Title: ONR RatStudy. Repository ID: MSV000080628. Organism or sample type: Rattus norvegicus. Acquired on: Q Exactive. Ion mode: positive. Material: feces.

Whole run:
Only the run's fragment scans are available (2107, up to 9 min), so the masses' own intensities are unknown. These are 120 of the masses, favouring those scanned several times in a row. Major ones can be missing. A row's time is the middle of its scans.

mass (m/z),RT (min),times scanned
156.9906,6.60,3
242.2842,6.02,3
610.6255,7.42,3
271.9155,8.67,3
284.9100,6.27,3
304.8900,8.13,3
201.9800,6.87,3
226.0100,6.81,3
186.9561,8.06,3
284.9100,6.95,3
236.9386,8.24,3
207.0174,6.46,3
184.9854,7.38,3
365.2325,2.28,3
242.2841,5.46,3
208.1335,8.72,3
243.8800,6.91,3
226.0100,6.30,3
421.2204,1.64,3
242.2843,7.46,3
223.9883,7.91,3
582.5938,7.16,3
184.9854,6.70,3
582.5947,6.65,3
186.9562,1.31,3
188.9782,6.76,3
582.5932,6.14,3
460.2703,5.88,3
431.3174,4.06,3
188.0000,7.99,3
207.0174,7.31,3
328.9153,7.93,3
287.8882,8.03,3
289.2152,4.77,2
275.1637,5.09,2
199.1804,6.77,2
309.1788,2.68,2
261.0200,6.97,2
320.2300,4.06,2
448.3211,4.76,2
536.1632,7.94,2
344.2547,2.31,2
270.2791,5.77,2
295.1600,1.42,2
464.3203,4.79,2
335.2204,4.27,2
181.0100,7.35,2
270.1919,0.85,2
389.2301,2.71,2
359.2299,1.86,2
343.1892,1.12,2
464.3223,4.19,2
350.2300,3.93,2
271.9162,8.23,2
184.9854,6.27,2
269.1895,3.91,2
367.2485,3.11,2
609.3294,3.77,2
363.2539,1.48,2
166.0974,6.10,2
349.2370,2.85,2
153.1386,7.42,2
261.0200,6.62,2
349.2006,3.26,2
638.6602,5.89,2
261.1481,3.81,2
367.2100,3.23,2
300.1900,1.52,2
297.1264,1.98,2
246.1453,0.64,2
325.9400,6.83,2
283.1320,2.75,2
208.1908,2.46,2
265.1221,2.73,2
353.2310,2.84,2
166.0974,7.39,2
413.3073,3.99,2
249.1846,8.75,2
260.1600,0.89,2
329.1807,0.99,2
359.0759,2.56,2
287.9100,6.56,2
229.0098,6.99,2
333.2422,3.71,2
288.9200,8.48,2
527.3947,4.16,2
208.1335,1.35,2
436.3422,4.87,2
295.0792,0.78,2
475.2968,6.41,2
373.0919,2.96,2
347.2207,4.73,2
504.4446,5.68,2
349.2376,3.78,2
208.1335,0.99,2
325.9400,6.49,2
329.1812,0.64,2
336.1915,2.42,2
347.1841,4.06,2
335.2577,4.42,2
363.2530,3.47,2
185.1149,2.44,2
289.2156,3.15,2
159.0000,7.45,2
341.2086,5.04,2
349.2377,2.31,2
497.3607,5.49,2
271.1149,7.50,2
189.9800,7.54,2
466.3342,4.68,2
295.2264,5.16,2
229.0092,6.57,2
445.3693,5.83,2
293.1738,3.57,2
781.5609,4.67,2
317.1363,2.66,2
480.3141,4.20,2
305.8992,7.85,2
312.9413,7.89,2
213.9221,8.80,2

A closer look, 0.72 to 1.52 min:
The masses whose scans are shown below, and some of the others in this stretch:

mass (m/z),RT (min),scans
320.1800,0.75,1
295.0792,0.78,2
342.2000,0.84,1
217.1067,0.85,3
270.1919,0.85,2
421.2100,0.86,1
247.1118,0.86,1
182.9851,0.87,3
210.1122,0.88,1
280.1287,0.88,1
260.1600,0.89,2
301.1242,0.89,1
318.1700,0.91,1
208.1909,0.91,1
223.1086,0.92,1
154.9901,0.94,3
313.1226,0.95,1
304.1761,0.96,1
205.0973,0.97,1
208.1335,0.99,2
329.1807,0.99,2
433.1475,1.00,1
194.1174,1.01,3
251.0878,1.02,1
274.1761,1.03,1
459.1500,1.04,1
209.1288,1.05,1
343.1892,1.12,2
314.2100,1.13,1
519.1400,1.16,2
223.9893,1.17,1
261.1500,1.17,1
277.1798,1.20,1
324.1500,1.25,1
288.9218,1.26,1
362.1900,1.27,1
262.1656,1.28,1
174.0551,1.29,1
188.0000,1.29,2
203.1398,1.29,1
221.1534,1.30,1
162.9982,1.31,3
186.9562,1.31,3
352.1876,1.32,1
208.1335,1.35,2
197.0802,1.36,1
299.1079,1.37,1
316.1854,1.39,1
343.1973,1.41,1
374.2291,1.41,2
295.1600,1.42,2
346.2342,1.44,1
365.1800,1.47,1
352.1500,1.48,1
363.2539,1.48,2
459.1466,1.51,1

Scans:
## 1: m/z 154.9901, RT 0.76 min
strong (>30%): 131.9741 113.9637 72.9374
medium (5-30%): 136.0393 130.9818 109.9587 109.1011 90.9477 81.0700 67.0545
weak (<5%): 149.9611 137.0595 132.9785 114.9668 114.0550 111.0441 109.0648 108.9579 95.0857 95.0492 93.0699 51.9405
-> Likely inorganic or metal-containing ion.

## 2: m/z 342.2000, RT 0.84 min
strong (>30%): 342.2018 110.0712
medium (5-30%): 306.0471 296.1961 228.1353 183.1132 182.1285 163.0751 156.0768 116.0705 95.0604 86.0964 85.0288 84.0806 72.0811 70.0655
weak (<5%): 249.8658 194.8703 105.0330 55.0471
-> Losses from the precursor: CH2O2 to 296.1961. By mass alone: 116.0705 C5H10NO2+, 95.0604 C5H7N2+, 86.0964 C5H12N+, 72.0811 C4H10N+, 70.0655 C4H8N+. Often a marker: 86.0964 (leucine or isoleucine immonium), 70.0655 (proline immonium); isomers are possible. Ranked ion formulas (unconfirmed): C16H28N3O5+ 0.26. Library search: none. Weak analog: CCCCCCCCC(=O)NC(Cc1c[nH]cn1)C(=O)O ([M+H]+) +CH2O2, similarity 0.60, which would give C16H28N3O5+.

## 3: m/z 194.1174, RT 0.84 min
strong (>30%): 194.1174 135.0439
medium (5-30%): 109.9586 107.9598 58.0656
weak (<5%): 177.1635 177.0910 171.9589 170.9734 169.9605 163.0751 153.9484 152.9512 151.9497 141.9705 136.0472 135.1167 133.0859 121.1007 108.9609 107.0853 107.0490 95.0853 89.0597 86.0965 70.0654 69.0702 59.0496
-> Losses from the precursor: C3H9N to 135.0439. Likely formula C11H15NO2 ([M+H]+, ion C11H16NO2+). Likely class: Benzene and substituted derivatives.

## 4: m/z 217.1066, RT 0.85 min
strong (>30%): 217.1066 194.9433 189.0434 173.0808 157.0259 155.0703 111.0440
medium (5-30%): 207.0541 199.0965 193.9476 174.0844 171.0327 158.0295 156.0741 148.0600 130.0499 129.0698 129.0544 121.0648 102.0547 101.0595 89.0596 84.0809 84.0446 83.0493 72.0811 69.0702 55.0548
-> Losses from the precursor: H2O to 199.0965. [M+H]+ of C10H16O5; a weak lead is Lactone G (AA-DEG), O=C1CCCCC(=O)OCCOCCO1 or something close to it.
Chance of each structure for C10H16O5 [M+H]+: Lactone G (AA-DEG), O=C1CCCCC(=O)OCCOCCO1: 0.36 | other: 0.64

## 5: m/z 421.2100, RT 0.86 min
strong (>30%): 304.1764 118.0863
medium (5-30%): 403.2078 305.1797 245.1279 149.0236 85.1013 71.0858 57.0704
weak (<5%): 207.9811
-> By mass alone: 118.0863 C5H12NO2+, 85.1013 C6H13+, 71.0858 C5H11+, 57.0704 C4H9+. No formula scored well. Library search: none.

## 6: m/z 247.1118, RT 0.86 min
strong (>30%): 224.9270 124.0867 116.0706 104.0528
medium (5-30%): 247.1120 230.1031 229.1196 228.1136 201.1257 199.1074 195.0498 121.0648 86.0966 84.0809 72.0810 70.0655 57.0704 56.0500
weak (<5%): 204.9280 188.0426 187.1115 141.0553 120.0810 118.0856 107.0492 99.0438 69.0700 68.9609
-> [M+H]+ of C10H18N2O3S; probably Methionylproline, CSCCC(N)C(=O)N1CCCC1C(=O)O or a near isomer. Likely class: Carboxylic acids and derivatives.

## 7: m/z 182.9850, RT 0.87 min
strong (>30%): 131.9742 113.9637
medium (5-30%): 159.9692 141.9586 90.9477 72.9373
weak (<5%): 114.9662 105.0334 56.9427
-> Likely inorganic or metal-containing ion.

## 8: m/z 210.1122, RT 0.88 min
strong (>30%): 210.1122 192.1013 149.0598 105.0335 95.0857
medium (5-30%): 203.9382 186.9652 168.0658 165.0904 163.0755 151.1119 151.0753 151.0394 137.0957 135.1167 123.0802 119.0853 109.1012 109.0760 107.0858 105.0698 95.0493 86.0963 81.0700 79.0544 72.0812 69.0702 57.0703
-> Losses from the precursor: H2O to 192.1013, CH3NO to 165.0904, C3H9N to 151.0394, C5H7NO3 to 81.0700. [M+H]+ of C11H15NO3; a weak lead is N,N-bis(2-hydroxyethyl)benzamide, O=C(c1ccccc1)N(CCO)CCO or something close to it. Likely class: Benzene and substituted derivatives.
Chance of each structure for C11H15NO3 [M+H]+: N,N-bis(2-hydroxyethyl)benzamide, O=C(c1ccccc1)N(CCO)CCO: 0.35 | other: 0.65

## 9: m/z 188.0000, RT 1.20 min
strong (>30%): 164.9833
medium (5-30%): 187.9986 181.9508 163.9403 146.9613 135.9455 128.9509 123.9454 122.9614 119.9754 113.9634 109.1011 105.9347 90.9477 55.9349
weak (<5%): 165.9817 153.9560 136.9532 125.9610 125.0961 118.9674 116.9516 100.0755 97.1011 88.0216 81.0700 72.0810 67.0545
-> Likely inorganic or metal-containing ion.

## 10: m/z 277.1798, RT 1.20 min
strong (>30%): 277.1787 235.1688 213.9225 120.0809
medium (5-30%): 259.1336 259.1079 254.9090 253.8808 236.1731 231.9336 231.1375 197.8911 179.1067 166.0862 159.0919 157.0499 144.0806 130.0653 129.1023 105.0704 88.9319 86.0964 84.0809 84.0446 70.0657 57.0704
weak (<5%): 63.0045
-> Losses from the precursor: C2H2O to 235.1688, C2H6O to 231.1375. By mass alone: 105.0704 C8H9+, 86.0964 C5H12N+, 84.0809 C5H10N+, 84.0446 C4H6NO+, 57.0704 C4H9+. No formula scored well. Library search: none.

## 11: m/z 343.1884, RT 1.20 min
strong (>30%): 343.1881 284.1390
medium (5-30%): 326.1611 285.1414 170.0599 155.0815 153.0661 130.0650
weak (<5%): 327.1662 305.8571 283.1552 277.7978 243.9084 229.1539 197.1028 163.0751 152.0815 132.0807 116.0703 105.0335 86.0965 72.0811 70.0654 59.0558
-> Losses from the precursor: NH3 to 326.1611. [M+H]+ of C17H22N6O2; a weak lead is NC(N)=NCCCC1NC(=O)C(Cc2c[nH]c3ccccc23)NC1=O or something close to it. Likely class: Indoles and derivatives.

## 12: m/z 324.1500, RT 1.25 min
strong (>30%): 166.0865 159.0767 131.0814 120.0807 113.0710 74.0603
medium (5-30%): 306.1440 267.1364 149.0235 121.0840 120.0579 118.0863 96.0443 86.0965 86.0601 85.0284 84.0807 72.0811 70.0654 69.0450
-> By mass alone: 120.0807 C8H10N+, 113.0710 C5H9N2O+, 86.0601 C4H8NO+, 74.0603 C3H8NO+, 72.0811 C4H10N+. Often a marker: 120.0807 (phenylalanine immonium); isomers are possible. No formula scored well. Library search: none.

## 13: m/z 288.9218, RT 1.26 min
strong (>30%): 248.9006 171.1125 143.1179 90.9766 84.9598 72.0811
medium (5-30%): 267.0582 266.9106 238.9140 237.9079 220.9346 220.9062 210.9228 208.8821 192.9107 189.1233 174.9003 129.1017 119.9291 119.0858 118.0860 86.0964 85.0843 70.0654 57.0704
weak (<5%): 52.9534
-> Likely inorganic or metal-containing ion. This scan alone may not settle the call.

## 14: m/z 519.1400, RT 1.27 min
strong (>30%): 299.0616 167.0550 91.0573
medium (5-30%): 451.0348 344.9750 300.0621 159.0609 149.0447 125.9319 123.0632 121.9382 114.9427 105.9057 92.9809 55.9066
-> Likely siloxane background ion.

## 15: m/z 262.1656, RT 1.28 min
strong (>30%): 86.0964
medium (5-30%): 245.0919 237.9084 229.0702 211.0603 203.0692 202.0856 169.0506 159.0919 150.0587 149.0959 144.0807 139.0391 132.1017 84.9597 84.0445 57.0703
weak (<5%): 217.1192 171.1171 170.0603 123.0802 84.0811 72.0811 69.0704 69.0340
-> Ion formula probably C12H24NO5+. This scan alone may not settle the call.

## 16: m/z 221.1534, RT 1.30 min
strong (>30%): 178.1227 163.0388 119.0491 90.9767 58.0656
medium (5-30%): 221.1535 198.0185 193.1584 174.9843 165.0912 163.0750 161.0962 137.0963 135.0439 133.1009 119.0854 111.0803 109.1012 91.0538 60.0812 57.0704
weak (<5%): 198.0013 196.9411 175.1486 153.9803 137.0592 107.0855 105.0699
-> Losses from the precursor: CO to 193.1584. Likely formula C14H20O2 ([M+H]+, ion C14H21O2+). Much of the strong signal is not assigned to this ion.

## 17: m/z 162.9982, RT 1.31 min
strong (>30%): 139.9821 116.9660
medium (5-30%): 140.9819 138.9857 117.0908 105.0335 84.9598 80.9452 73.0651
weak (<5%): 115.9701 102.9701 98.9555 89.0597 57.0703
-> Likely inorganic or metal-containing ion.

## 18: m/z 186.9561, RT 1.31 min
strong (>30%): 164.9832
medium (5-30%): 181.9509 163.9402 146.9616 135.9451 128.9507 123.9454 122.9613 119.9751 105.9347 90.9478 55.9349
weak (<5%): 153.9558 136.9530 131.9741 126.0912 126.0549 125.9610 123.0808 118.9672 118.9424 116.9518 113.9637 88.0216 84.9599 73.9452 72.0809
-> Likely inorganic or metal-containing ion.

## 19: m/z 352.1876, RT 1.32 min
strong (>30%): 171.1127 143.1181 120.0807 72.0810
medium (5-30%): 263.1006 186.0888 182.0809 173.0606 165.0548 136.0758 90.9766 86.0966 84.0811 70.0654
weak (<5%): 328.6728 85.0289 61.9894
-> [M+H]+ of C17H25N3O5; a weak lead is Val-Ala-Tyr, CC(NC(=O)C(N)C(C)C)C(=O)NC(Cc1ccc(O)cc1)C(=O)O or something close to it. This scan alone may not settle the call.
Chance of each structure for C17H25N3O5 [M+H]+: Val-Ala-Tyr, CC(NC(=O)C(N)C(C)C)C(=O)NC(Cc1ccc(O)cc1)C(=O)O: 0.32 | Ala-Val-Tyr, CC(N)C(=O)NC(C(=O)NC(Cc1ccc(O)cc1)C(=O)O)C(C)C: 0.03 | other: 0.65

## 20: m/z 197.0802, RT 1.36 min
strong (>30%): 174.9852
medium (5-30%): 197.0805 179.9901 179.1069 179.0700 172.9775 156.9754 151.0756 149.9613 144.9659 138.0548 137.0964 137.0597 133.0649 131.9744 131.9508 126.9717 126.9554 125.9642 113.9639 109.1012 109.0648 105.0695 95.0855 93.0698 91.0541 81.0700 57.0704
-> Losses from the precursor: H2O to 179.0700, CH2O2 to 151.0756, C2H4O2 to 137.0597, CH2O2 + H2O to 133.0649. Likely formula C10H12O4 ([M+H]+, ion C10H13O4+). Much of the strong signal is not assigned to this ion.

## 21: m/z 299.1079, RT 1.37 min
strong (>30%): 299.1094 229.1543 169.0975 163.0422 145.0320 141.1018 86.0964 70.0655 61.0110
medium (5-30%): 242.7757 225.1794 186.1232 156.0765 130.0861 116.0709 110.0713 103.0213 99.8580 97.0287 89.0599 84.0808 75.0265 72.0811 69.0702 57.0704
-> By mass alone: 86.0964 C5H12N+, 84.0808 C5H10N+, 72.0811 C4H10N+, 70.0655 C4H8N+, 69.0702 C5H9+. Often a marker: 86.0964 (leucine or isoleucine immonium), 84.0808 (lysine or pipecolate immonium), 70.0655 (proline immonium); isomers are possible. No formula scored well. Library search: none.

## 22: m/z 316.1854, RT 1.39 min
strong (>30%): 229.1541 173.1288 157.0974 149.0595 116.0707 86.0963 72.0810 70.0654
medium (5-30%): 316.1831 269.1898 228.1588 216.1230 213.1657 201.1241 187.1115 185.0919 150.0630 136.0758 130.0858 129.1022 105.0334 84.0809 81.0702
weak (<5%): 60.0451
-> [M+H]+ of C14H25N3O5; a weak lead is Ser-Pro-Ile, CCC(C)C(NC(=O)C1CCCN1C(=O)C(N)CO)C(=O)O or something close to it.
Chance of each structure for C14H25N3O5 [M+H]+: Ser-Pro-Ile, CCC(C)C(NC(=O)C1CCCN1C(=O)C(N)CO)C(=O)O: 0.14 | other: 0.86

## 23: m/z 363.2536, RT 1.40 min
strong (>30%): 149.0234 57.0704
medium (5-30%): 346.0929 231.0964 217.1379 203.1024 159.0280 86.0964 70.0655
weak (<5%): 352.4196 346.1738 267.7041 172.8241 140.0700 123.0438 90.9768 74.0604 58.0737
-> Likely formula C22H34O4 ([M+H]+, ion C22H35O4+). Likely class: Benzene and substituted derivatives. This scan alone may not settle the call.

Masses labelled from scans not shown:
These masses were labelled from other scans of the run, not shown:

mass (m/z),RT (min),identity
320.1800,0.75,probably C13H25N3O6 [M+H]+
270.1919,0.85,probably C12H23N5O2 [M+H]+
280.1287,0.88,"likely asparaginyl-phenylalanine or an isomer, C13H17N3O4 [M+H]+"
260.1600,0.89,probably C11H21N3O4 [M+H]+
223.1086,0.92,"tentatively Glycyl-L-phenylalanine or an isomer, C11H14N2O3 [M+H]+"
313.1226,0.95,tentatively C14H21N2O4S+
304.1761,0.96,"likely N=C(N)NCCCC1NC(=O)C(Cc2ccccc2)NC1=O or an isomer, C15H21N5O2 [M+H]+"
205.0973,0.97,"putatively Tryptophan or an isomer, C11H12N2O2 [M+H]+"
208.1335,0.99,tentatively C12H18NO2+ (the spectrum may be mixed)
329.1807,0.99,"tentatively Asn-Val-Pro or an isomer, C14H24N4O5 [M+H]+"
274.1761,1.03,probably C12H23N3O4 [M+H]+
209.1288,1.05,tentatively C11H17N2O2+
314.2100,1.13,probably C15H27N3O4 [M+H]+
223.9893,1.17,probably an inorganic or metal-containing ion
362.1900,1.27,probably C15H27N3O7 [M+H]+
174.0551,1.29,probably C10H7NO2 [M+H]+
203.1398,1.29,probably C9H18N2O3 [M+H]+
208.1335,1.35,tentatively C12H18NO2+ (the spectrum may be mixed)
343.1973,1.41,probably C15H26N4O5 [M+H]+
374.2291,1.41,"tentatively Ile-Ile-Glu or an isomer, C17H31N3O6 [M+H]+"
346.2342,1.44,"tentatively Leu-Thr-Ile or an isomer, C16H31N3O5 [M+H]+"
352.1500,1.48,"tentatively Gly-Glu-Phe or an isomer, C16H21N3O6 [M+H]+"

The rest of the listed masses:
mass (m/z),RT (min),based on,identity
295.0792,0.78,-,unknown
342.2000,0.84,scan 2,unknown
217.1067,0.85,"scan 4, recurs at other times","tentatively Lactone G (AA-DEG) or an isomer, C10H16O5 [M+H]+, usually a lab contaminant (perhaps background, or a peak's tail)"
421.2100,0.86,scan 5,unknown
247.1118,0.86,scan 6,"likely Methionylproline or an isomer, C10H18N2O3S [M+H]+"
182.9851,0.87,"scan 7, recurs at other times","probably an inorganic or metal-containing ion (perhaps background, or a peak's tail)"
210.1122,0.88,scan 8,"tentatively N,N-bis(2-hydroxyethyl)benzamide or an isomer, C11H15NO3 [M+H]+, usually a lab contaminant"
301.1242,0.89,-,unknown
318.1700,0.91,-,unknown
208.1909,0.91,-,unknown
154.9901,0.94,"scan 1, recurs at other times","probably an inorganic or metal-containing ion (perhaps background, or a peak's tail)"
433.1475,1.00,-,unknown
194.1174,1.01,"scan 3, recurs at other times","probably C11H15NO2 [M+H]+ (perhaps background, or a peak's tail)"
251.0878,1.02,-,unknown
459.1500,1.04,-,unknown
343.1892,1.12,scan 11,"tentatively NC(N)=NCCCC1NC(=O)C(Cc2c[nH]c3ccccc23)NC1=O or an isomer, C17H22N6O2 [M+H]+"
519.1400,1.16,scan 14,probably a siloxane background ion
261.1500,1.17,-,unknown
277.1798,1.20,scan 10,unknown
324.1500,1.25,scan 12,unknown
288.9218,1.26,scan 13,probably an inorganic or metal-containing ion
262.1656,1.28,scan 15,tentatively C12H24NO5+
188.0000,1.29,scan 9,probably an inorganic or metal-containing ion
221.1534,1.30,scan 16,probably C14H20O2 [M+H]+ (the spectrum may be mixed)
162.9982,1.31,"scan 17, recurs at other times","probably an inorganic or metal-containing ion (perhaps background, or a peak's tail)"
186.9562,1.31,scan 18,probably an inorganic or metal-containing ion
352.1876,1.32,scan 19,"tentatively Val-Ala-Tyr or an isomer, C17H25N3O5 [M+H]+"
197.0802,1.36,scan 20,probably C10H12O4 [M+H]+ (the spectrum may be mixed)
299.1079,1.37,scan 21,unknown
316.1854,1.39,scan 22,"tentatively Ser-Pro-Ile or an isomer, C14H25N3O5 [M+H]+"
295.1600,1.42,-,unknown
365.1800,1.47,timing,probably [M+Na]+ of the molecule that gives 343.1973 (C15H26N4O5)
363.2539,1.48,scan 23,probably C22H34O4 [M+H]+
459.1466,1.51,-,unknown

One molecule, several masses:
- At 1.41 min, 2 masses probably come from one molecule, C15H26N4O5: 343.1973 [M+H]+ and 365.1800 [M+Na]+.